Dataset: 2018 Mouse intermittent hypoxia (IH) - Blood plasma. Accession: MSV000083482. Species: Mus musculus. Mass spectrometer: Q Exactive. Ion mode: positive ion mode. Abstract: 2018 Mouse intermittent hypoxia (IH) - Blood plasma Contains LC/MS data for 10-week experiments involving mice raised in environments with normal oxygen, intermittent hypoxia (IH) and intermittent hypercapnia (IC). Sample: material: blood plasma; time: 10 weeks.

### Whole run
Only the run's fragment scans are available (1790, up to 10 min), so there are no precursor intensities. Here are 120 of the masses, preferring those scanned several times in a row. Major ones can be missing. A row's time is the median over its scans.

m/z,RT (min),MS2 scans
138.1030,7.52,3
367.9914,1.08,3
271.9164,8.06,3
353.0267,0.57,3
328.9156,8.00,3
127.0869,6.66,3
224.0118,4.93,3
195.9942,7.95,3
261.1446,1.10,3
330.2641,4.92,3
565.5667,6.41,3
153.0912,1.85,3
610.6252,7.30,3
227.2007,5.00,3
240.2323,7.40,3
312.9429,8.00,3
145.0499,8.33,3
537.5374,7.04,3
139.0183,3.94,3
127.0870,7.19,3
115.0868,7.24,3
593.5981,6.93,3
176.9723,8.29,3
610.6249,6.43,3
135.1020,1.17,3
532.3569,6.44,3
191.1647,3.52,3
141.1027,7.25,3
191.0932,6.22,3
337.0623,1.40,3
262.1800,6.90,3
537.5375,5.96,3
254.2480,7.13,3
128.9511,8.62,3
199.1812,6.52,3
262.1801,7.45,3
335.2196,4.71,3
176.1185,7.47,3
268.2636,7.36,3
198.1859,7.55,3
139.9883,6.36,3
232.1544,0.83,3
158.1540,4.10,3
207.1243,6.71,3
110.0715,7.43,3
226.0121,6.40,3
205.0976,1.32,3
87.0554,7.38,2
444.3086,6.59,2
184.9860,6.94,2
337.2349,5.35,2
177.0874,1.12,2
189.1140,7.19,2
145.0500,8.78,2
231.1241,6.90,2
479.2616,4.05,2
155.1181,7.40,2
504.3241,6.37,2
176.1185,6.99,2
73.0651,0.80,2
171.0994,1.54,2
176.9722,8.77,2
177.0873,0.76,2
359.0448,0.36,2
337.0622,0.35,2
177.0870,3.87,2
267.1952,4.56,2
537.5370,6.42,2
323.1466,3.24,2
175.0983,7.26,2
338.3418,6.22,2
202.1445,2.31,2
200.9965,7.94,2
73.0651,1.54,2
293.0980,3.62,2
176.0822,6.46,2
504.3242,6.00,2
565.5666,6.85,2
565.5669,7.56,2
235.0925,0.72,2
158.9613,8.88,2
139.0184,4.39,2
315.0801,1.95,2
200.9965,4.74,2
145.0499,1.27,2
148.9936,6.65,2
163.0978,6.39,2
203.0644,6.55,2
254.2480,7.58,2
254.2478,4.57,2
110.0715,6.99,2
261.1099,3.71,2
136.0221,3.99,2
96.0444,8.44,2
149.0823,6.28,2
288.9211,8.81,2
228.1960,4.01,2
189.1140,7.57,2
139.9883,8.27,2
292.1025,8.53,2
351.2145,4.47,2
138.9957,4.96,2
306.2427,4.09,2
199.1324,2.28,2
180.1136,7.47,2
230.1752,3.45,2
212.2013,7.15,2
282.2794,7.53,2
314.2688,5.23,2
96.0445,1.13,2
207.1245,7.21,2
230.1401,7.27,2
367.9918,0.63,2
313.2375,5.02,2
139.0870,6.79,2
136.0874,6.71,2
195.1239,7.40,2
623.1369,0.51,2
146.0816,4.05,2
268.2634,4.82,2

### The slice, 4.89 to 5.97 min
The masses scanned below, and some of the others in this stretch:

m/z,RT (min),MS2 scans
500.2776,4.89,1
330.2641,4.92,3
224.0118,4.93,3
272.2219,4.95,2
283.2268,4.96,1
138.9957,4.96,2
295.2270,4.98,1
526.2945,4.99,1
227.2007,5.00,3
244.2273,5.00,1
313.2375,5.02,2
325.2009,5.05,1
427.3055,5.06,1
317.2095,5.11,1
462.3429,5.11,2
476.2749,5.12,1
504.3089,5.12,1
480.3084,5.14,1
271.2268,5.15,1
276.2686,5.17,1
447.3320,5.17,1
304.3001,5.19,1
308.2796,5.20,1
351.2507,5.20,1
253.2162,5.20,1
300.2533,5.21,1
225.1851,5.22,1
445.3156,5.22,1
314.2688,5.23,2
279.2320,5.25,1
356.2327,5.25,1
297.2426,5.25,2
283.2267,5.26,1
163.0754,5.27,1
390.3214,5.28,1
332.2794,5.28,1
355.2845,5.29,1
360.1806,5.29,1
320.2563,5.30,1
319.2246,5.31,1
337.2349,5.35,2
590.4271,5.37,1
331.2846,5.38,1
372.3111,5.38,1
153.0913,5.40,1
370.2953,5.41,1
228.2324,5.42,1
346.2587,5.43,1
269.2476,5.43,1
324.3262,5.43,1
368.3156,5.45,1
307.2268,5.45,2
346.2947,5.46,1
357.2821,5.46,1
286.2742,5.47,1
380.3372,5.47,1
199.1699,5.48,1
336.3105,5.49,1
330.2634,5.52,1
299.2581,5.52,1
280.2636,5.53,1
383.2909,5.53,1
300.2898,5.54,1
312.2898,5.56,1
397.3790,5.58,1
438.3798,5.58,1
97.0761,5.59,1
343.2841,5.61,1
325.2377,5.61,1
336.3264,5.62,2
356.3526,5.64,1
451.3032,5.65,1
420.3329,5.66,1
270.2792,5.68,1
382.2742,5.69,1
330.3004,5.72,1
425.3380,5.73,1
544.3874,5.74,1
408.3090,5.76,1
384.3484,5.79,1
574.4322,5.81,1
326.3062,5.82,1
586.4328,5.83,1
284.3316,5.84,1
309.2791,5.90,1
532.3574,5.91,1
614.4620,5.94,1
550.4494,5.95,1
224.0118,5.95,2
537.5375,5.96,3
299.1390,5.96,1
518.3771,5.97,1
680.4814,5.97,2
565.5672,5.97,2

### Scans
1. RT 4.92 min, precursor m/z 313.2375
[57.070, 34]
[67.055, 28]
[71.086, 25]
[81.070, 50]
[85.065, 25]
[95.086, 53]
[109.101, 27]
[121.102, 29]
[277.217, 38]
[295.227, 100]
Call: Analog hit: FA 18:1;O2 | [M+H-H2O]+ | delta +15.9949 | +O. That gives C18H33O4+. Treat the relationship as a lead only.
Peak assignments: 295.227 C18H31O3+ (H2O lost) | 277.217 C18H29O2+ (2 H2O lost) | 121.102 C9H13+ | 109.101 C8H13+ | 95.086 C7H11+ | 85.065 C5H9O+ | 81.070 C6H9+ | 71.086 C5H11+ | 67.055 C5H7+ | 57.070 C4H9+

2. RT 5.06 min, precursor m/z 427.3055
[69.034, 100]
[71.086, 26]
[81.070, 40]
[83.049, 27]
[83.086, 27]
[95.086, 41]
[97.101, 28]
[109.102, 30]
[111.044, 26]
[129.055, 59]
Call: Ion formula C24H43O6+; adduct and structure open.
Peak assignments: 129.055 C6H9O3+ | 111.044 C6H7O2+ | 109.102 C8H13+ | 97.101 C7H13+ | 95.086 C7H11+ | 83.086 C6H11+ | 83.049 C5H7O+ | 81.070 C6H9+ | 71.086 C5H11+ | 69.034 C4H5O+

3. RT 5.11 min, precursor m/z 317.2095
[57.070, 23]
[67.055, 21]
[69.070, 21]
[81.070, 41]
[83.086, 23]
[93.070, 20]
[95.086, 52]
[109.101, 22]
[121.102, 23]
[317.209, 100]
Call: Ion formula C18H30NaO3+; adduct and structure open. This ion alone may not settle the call.
Peak assignments: 317.209 C18H30NaO3+ precursor | 121.102 C9H13+ | 109.101 C8H13+ | 95.086 C7H11+ | 93.070 C7H9+ | 83.086 C6H11+ | 81.070 C6H9+ | 69.070 C5H9+ | 67.055 C5H7+ | 57.070 C4H9+

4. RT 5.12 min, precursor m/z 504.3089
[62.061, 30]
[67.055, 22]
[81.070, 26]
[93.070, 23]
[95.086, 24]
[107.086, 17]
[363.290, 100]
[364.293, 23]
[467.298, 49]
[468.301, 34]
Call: Fragments are those of a lysophosphatidylethanolamine. Mass fits LPE 20:3, C25H46NO7P, as [M+H]+.
Peak assignments: 363.290 C23H39O3+ | 107.086 C8H11+ | 95.086 C7H11+ | 93.070 C7H9+ | 81.070 C6H9+ | 67.055 C5H7+ | 62.061 C2H8NO+

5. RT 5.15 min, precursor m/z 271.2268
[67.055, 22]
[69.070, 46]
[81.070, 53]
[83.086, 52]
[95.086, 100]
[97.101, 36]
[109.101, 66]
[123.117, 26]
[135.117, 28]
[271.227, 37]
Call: Ion formula C16H31O3+; adduct and structure open. Likely class: Fatty Acyls.
Peak assignments: 271.227 C16H31O3+ precursor | 135.117 C10H15+ | 123.117 C9H15+ | 109.101 C8H13+ | 97.101 C7H13+ | 95.086 C7H11+ | 83.086 C6H11+ | 81.070 C6H9+ | 69.070 C5H9+ | 67.055 C5H7+

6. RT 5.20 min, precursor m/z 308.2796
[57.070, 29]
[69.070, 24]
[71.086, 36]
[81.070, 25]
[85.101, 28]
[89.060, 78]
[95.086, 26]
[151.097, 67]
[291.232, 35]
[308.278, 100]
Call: Likely formula C16H34O4 ([M+NH4]+, ion C16H38NO4+). Likely class: Organooxygen compounds.
Structure candidates for C16H34O4 [M+NH4]+, most likely first: 2-[2-(2-decoxyethoxy)ethoxy]ethanol, CCCCCCCCCCOCCOCCOCCO, p=0.38 | 2-[2-[2-(7-methylnonoxy)ethoxy]ethoxy]ethanol, CCC(C)CCCCCCOCCOCCOCCO, p=0.04 | 2-[2-[2-(8-methylnonoxy)ethoxy]ethoxy]ethanol, CC(C)CCCCCCCOCCOCCOCCO, p=0.04 | 2-[2-[2-(3-methylnonoxy)ethoxy]ethoxy]ethanol, CCCCCCC(C)CCOCCOCCOCCO, p=0.03 | something else, p=0.51
Peak assignments: 308.278 C16H38NO4+ precursor | 151.097 C6H15O4+ | 95.086 C7H11+ | 85.101 C6H13+ | 81.070 C6H9+ | 71.086 C5H11+ | 69.070 C5H9+ | 57.070 C4H9+

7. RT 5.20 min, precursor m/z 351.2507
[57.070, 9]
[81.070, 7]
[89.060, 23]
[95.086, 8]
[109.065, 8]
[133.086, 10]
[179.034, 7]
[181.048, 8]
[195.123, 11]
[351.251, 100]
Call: Likely formula C19H36O4 ([M+Na]+, ion C19H36NaO4+).
Peak assignments: 351.251 C19H36NaO4+ precursor | 181.048 C7H10NaO4+ | 109.065 C7H9O+ | 95.086 C7H11+ | 81.070 C6H9+ | 57.070 C4H9+

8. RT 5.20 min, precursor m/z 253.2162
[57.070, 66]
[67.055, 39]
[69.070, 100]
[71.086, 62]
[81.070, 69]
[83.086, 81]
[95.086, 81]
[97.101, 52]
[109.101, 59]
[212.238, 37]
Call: Ion formula C16H29O2+; adduct and structure open. Likely class: Fatty Acyls.
Peak assignments: 109.101 C8H13+ | 97.101 C7H13+ | 95.086 C7H11+ | 83.086 C6H11+ | 81.070 C6H9+ | 71.086 C5H11+ | 69.070 C5H9+ | 67.055 C5H7+ | 57.070 C4H9+

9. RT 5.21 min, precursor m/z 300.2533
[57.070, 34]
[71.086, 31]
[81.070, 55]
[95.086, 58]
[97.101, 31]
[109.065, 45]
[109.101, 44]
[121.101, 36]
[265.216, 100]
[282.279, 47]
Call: Tentative composition C17H34NO3+.
Peak assignments: 265.216 C17H29O2+ (H2O + NH3 lost) | 121.101 C9H13+ | 109.101 C8H13+ | 109.065 C7H9O+ | 97.101 C7H13+ | 95.086 C7H11+ | 81.070 C6H9+ | 71.086 C5H11+ | 57.070 C4H9+

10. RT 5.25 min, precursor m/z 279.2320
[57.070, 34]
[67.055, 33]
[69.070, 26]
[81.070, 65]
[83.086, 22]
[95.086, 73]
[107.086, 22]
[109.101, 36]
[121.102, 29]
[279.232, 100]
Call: Ion formula C18H31O2+; adduct and structure open. Likely class: Fatty Acyls.
Peak assignments: 279.232 C18H31O2+ precursor | 121.102 C9H13+ | 109.101 C8H13+ | 107.086 C8H11+ | 95.086 C7H11+ | 83.086 C6H11+ | 81.070 C6H9+ | 69.070 C5H9+ | 67.055 C5H7+ | 57.070 C4H9+

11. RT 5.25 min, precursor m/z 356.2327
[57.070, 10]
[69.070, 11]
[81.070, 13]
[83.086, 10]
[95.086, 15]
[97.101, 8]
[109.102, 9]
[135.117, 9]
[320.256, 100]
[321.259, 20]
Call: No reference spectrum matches. No formula scored well. Mass differences fit HCl to 320.256. Low-mass fragments fit 135.117 C10H15+, 109.102 C8H13+, 97.101 C7H13+, 95.086 C7H11+, 83.086 C6H11+, 81.070 C6H9+, 69.070 C5H9+, 57.070 C4H9+.

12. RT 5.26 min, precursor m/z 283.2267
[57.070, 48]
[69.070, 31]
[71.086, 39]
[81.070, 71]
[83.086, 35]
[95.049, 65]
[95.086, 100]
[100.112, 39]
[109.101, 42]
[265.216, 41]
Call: Ion formula C17H31O3+; adduct and structure open.
Peak assignments: 265.216 C17H29O2+ (H2O lost) | 109.101 C8H13+ | 95.086 C7H11+ | 95.049 C6H7O+ | 83.086 C6H11+ | 81.070 C6H9+ | 71.086 C5H11+ | 69.070 C5H9+ | 57.070 C4H9+

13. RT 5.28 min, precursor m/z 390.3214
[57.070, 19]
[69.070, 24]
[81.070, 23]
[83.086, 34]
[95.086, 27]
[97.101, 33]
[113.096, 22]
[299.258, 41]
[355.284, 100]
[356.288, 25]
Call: Probably MG 18:1;O, C21H40O5, as [M+NH4]+.
Peak assignments: 355.284 C21H39O4+ (H2O + NH3 lost) | 299.258 C18H35O3+ (C3H9NO2 lost) | 113.096 C7H13O+ | 97.101 C7H13+ | 95.086 C7H11+ | 83.086 C6H11+ | 81.070 C6H9+ | 69.070 C5H9+ | 57.070 C4H9+

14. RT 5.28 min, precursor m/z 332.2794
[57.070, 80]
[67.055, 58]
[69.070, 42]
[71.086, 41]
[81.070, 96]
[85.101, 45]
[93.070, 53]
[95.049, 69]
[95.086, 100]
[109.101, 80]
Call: Likely formula C18H34O4 ([M+NH4]+, ion C18H38NO4+).
Peak assignments: 109.101 C8H13+ | 95.086 C7H11+ | 95.049 C6H7O+ | 93.070 C7H9+ | 85.101 C6H13+ | 81.070 C6H9+ | 71.086 C5H11+ | 69.070 C5H9+ | 67.055 C5H7+ | 57.070 C4H9+

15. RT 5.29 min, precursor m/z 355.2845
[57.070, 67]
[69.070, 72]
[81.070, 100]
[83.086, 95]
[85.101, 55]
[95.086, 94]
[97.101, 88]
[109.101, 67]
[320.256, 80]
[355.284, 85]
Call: Comes out with scan 13, and the two masses fit one molecule, C21H40O5, as [M+NH4]+ there and [M+H-H2O]+ here. So this ion is probably C21H39O4+.
Peak assignments: 355.284 C21H39O4+ precursor | 109.101 C8H13+ | 97.101 C7H13+ | 95.086 C7H11+ | 85.101 C6H13+ | 83.086 C6H11+ | 81.070 C6H9+ | 69.070 C5H9+ | 57.070 C4H9+

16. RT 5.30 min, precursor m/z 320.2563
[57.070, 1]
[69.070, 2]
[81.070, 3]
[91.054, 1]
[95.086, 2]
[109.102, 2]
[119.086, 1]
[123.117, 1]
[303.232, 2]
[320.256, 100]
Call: Ion formula C18H35NNaO2+; adduct and structure open. This ion alone may not settle the call.
Peak assignments: 320.256 C18H35NNaO2+ precursor | 123.117 C9H15+ | 119.086 C9H11+ | 109.102 C8H13+ | 95.086 C7H11+ | 91.054 C7H7+ | 81.070 C6H9+ | 69.070 C5H9+ | 57.070 C4H9+

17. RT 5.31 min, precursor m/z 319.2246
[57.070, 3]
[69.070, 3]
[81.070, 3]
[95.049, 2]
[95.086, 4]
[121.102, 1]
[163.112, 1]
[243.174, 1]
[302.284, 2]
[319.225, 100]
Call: Ion formula C18H32NaO3+; adduct and structure open. This ion alone may not settle the call.
Peak assignments: 319.225 C18H32NaO3+ precursor | 163.112 C11H15O+ | 121.102 C9H13+ | 95.086 C7H11+ | 95.049 C6H7O+ | 81.070 C6H9+ | 69.070 C5H9+ | 57.070 C4H9+

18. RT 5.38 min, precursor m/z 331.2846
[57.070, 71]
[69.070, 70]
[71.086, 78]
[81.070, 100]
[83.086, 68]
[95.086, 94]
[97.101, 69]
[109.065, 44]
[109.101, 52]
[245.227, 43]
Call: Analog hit: Nephromopsic acid | CCCCCCCCCCCCCC1OC(=O)C(C)C1C(=O)O | [M+CH3OH+H]+ | delta -27.9949 | -CO. Formula C18H34O3, [M+CH3OH+H]+. The scaffold is a hypothesis.
Peak assignments: 245.227 C18H29+ | 109.101 C8H13+ | 109.065 C7H9O+ | 97.101 C7H13+ | 95.086 C7H11+ | 83.086 C6H11+ | 81.070 C6H9+ | 71.086 C5H11+ | 69.070 C5H9+ | 57.070 C4H9+

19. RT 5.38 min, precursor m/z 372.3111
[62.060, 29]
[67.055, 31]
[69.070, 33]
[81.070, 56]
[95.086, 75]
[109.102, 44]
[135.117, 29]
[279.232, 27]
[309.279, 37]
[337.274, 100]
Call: Ion formula C21H42NO4+; adduct and structure open.
Peak assignments: 337.274 C21H37O3+ (H2O + NH3 lost) | 309.279 C20H37O2+ (CH5NO2 lost) | 279.232 C18H31O2+ | 135.117 C10H15+ | 109.102 C8H13+ | 95.086 C7H11+ | 81.070 C6H9+ | 69.070 C5H9+ | 67.055 C5H7+

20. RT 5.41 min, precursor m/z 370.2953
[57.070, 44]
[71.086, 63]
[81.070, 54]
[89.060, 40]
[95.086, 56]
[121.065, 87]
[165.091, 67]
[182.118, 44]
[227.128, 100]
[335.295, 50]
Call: Ion formula C21H40NO4+; adduct and structure open.
Peak assignments: 227.128 C12H19O4+ | 182.118 C10H16NO2+ | 165.091 C10H13O2+ | 121.065 C8H9O+ | 95.086 C7H11+ | 81.070 C6H9+ | 71.086 C5H11+ | 57.070 C4H9+

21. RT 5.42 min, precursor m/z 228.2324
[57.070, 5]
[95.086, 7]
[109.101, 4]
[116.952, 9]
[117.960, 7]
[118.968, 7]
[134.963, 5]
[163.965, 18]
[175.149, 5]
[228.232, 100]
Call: Tentative composition C14H30NO+. The call may need more than this one scan.

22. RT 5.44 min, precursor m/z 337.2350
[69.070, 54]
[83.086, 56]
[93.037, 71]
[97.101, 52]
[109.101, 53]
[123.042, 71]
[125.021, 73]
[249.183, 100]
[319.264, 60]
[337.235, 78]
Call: Elutes with scan 14, and together they fit one molecule, C18H34O4, as [M+NH4]+ there and [M+Na]+ here. So this ion is probably C18H34NaO4+.
Peak assignments: 337.235 C18H34NaO4+ precursor | 249.183 C14H26NaO2+ (C4H8O2 lost) | 125.021 C4H6NaO3+ | 123.042 C5H8NaO2+ | 109.101 C8H13+ | 97.101 C7H13+ | 83.086 C6H11+ | 69.070 C5H9+

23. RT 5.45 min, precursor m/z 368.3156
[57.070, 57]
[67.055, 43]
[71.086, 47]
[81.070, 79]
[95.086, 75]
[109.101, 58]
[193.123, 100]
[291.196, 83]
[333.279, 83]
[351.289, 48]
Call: Ion formula C22H42NO3+; adduct and structure open.
Peak assignments: 351.289 C22H39O3+ (NH3 lost) | 333.279 C22H37O2+ (H2O + NH3 lost) | 193.123 C12H17O2+ | 109.101 C8H13+ | 95.086 C7H11+ | 81.070 C6H9+ | 71.086 C5H11+ | 67.055 C5H7+ | 57.070 C4H9+

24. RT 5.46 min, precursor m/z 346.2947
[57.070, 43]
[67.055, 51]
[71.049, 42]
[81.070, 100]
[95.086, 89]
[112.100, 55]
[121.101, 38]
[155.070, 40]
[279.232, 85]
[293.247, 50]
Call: Tentative composition C19H40NO4+.
Peak assignments: 293.247 C19H33O2+ (2 H2O + NH3 lost) | 279.232 C18H31O2+ | 155.070 C8H11O3+ | 121.101 C9H13+ | 95.086 C7H11+ | 81.070 C6H9+ | 71.049 C4H7O+ | 67.055 C5H7+ | 57.070 C4H9+

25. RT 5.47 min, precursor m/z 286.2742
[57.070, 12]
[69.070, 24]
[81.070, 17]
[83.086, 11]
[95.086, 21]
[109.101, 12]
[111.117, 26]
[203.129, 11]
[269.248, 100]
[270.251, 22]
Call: Ion formula C17H36NO2+; adduct and structure open.
Peak assignments: 269.248 C17H33O2+ (NH3 lost) | 111.117 C8H15+ | 109.101 C8H13+ | 95.086 C7H11+ | 83.086 C6H11+ | 81.070 C6H9+ | 69.070 C5H9+ | 57.070 C4H9+

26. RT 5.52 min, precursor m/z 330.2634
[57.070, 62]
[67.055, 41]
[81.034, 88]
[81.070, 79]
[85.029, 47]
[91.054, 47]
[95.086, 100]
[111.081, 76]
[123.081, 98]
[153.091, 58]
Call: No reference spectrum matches. Ranked ion formulas (unconfirmed): C18H36NO4+, score 0.69. Assuming C18H36NO4+: peaks explained: 153.091 C9H13O2+, 123.081 C8H11O+, 111.081 C7H11O+, 95.086 C7H11+, 91.054 C7H7+, 85.029 C4H5O2+, 81.070 C6H9+, 81.034 C5H5O+, 67.055 C5H7+, 57.070 C4H9+.

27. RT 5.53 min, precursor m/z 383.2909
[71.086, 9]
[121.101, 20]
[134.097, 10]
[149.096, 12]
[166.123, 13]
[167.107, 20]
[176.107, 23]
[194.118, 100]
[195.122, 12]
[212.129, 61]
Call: Likely formula C21H35NO4 ([M+NH4]+, ion C21H39N2O4+).
Peak assignments: 212.129 C11H18NO3+ | 194.118 C11H16NO2+ | 176.107 C11H14NO+ | 167.107 C10H15O2+ | 166.123 C10H16NO+ | 149.096 C10H13O+ | 134.097 C9H12N+ | 121.101 C9H13+ | 71.086 C5H11+

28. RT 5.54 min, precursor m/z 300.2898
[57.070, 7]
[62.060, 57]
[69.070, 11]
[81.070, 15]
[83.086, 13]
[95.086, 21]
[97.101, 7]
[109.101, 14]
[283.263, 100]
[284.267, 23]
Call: Fragments are those of a N-acylethanolamine. Mass fits NAE 16:0, C18H37NO2, as [M+H]+. The spectrum gives chain length, not branching or attachment site.
Peak assignments: 283.263 C18H35O2+ (NH3 lost) | 109.101 C8H13+ | 97.101 C7H13+ | 95.086 C7H11+ | 83.086 C6H11+ | 81.070 C6H9+ | 69.070 C5H9+ | 62.060 C2H8NO+ | 57.070 C4H9+

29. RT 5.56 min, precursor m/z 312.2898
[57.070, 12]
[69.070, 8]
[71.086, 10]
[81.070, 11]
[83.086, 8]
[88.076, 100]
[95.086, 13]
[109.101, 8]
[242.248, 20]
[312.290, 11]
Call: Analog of C15-HSL (CCCCCCCCCCCCCCC(=O)NC1CCOC1=O); mass difference -13.9793, +H2 -O. Formula C19H37NO2, [M+H]+. The link is tentative.
Peak assignments: 312.290 C19H38NO2+ precursor | 109.101 C8H13+ | 95.086 C7H11+ | 88.076 C4H10NO+ | 83.086 C6H11+ | 81.070 C6H9+ | 71.086 C5H11+ | 69.070 C5H9+ | 57.070 C4H9+

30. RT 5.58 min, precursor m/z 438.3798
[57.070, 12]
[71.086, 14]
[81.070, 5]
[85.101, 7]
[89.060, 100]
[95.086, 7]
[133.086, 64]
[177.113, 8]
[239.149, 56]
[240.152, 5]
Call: Likely formula C23H48O6 ([M+NH4]+, ion C23H52NO6+). Likely class: Organooxygen compounds.
Peak assignments: 239.149 C10H23O6+ | 95.086 C7H11+ | 85.101 C6H13+ | 81.070 C6H9+ | 71.086 C5H11+ | 57.070 C4H9+

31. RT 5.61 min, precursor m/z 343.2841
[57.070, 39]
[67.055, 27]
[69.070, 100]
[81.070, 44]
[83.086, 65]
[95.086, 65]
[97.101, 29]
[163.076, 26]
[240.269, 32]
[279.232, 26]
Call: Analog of FA 16:1; mass difference +88.0524, +C4H8O2. That gives C20H38O4 ([M+H]+). The scaffold is a hypothesis.
Peak assignments: 97.101 C7H13+ | 95.086 C7H11+ | 83.086 C6H11+ | 81.070 C6H9+ | 69.070 C5H9+ | 67.055 C5H7+ | 57.070 C4H9+

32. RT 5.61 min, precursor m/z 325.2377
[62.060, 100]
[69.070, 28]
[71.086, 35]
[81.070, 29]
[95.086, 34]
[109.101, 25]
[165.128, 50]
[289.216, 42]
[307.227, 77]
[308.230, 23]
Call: Likely formula C19H32O4 ([M+H]+, ion C19H33O4+).
Peak assignments: 307.227 C19H31O3+ (H2O lost) | 289.216 C19H29O2+ (2 H2O lost) | 165.128 C11H17O+ | 109.101 C8H13+ | 95.086 C7H11+ | 81.070 C6H9+ | 71.086 C5H11+ | 69.070 C5H9+

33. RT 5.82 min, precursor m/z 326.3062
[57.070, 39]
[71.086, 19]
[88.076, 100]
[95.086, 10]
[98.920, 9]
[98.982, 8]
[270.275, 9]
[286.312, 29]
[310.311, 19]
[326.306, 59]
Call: Likely formula C20H39NO2 ([M+H]+, ion C20H40NO2+).
Structure candidates for C20H39NO2 [M+H]+, most likely first: 1-(3-hydroxypyrrolidin-1-yl)hexadecan-1-one, CCCCCCCCCCCCCCCC(=O)N1CCC(O)C1, p=0.16 | something else, p=0.84
Peak assignments: 326.306 C20H40NO2+ precursor | 95.086 C7H11+ | 88.076 C4H10NO+ | 71.086 C5H11+ | 57.070 C4H9+

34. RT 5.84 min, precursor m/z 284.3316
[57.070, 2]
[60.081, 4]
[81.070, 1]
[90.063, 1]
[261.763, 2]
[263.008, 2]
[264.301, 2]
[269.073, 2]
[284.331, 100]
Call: Ion formula C19H42N+; adduct and structure open.

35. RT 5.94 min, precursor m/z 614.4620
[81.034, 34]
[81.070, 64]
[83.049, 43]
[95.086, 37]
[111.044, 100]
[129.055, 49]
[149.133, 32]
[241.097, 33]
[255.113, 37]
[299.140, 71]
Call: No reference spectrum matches. No formula scored well. Low-mass fragments fit 149.133 C11H17+, 129.055 C6H9O3+, 111.044 C6H7O2+, 95.086 C7H11+, 83.049 C5H7O+, 81.070 C6H9+, 81.034 C5H5O+.

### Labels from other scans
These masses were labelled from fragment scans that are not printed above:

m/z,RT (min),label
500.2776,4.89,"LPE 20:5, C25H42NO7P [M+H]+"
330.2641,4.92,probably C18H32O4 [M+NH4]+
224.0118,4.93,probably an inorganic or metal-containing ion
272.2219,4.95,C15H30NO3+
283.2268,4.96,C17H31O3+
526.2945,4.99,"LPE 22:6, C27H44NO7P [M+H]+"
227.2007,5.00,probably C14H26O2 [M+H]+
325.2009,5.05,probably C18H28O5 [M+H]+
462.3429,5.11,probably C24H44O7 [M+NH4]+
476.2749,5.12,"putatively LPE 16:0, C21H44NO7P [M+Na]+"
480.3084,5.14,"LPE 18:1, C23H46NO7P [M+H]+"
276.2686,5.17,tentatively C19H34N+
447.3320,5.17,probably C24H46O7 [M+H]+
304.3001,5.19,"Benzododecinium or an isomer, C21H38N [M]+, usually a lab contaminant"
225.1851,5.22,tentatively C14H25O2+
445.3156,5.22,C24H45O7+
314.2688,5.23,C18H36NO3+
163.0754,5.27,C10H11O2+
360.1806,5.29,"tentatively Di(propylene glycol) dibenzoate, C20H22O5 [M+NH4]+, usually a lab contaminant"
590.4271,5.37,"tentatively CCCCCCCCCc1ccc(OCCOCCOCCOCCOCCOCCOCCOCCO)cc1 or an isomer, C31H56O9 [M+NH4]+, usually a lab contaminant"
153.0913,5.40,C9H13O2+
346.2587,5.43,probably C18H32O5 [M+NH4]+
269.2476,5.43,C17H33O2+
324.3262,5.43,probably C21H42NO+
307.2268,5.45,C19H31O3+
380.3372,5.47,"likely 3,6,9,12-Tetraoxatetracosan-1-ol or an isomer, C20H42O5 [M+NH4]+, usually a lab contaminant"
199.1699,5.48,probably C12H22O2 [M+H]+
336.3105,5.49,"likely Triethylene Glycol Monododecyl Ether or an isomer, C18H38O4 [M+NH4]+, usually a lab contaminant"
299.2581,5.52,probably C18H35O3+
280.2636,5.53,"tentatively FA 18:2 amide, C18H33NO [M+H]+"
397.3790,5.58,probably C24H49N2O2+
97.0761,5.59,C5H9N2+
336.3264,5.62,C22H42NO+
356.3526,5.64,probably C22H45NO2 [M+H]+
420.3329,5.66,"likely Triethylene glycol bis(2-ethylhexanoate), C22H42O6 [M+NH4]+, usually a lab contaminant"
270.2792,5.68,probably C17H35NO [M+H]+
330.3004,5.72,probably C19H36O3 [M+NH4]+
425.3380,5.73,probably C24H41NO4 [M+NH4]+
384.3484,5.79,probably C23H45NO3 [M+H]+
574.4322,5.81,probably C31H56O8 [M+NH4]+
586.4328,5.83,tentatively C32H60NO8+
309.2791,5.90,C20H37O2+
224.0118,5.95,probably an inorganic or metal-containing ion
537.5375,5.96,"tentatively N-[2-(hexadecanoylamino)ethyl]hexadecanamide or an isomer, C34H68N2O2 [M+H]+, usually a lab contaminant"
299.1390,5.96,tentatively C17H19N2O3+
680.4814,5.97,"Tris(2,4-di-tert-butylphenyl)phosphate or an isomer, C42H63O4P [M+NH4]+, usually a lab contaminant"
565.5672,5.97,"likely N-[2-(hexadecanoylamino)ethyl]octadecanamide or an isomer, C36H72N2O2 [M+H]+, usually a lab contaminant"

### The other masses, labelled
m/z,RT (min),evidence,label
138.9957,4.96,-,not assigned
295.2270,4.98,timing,probably [M+H-H2O]+ of the molecule that gives 330.2641 (C18H32O4)
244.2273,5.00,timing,probably [M+NH4]+ of the molecule that gives 227.2007 (C14H26O2)
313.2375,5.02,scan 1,C18H33O4+
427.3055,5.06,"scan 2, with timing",probably [M+H-H2O]+ of the molecule that gives 462.3429 (C24H44O7)
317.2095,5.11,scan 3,probably C18H30NaO3+
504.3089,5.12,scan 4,"LPE 20:3, C25H46NO7P [M+H]+"
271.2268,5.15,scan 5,C16H31O3+
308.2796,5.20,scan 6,probably C16H34O4 [M+NH4]+
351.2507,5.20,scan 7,probably C19H36O4 [M+Na]+
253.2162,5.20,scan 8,C16H29O2+
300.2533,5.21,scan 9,tentatively C17H34NO3+
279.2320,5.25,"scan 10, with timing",probably [M+H-2H2O]+ of the molecule that gives 332.2794 (C18H34O4)
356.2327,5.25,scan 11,not assigned
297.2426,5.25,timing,probably [M+H-H2O]+ of the molecule that gives 332.2794 (C18H34O4)
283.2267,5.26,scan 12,C17H31O3+
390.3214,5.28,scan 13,"likely MG 18:1;O, C21H40O5 [M+NH4]+"
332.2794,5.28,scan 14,probably C18H34O4 [M+NH4]+
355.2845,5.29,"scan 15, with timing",probably [M+H-H2O]+ of the molecule that gives 390.3214 (likely MG 18:1;O)
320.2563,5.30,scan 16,probably C18H35NNaO2+
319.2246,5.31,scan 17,probably C18H32NaO3+
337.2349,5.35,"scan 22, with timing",probably [M+Na]+ of the molecule that gives 332.2794 (C18H34O4)
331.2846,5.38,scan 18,probably C18H34O3 [M+CH3OH+H]+
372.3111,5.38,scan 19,C21H42NO4+
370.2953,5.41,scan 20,C21H40NO4+
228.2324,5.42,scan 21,tentatively C14H30NO+
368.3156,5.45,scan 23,C22H42NO3+
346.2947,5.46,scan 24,tentatively C19H40NO4+
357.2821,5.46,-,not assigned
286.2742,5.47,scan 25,C17H36NO2+
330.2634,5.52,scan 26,not assigned
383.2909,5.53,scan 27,probably C21H35NO4 [M+NH4]+
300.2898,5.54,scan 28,"NAE 16:0, C18H37NO2 [M+H]+"
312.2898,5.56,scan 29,probably C19H37NO2 [M+H]+
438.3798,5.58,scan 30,probably C23H48O6 [M+NH4]+
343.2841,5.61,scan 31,probably C20H38O4 [M+H]+
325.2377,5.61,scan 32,probably C19H32O4 [M+H]+
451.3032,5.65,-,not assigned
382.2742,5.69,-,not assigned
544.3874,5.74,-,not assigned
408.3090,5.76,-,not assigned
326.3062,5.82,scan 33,probably C20H39NO2 [M+H]+
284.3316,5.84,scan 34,probably C19H42N+
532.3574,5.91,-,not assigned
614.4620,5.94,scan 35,not assigned
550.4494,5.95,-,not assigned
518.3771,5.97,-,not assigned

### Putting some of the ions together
- At 4.92 min, 2 masses probably come from one molecule, C18H32O4: 330.2641 [M+NH4]+ and 295.2270 [M+H-H2O]+.
- At 5.00 min, 2 masses probably come from one molecule, C14H26O2: 227.2007 [M+H]+ and 244.2273 [M+NH4]+.
- At 5.11 min, 2 masses probably come from one molecule, C24H44O7: 462.3429 [M+NH4]+ and 427.3055 [M+H-H2O]+.
- At 5.28 min, 2 masses probably come from one molecule, likely MG 18:1;O (C21H40O5): 390.3214 [M+NH4]+ and 355.2845 [M+H-H2O]+.
- At 5.28 min, 4 masses probably come from one molecule, C18H34O4: 332.2794 [M+NH4]+, 337.2349 [M+Na]+, 297.2426 [M+H-H2O]+ and 279.2320 [M+H-2H2O]+.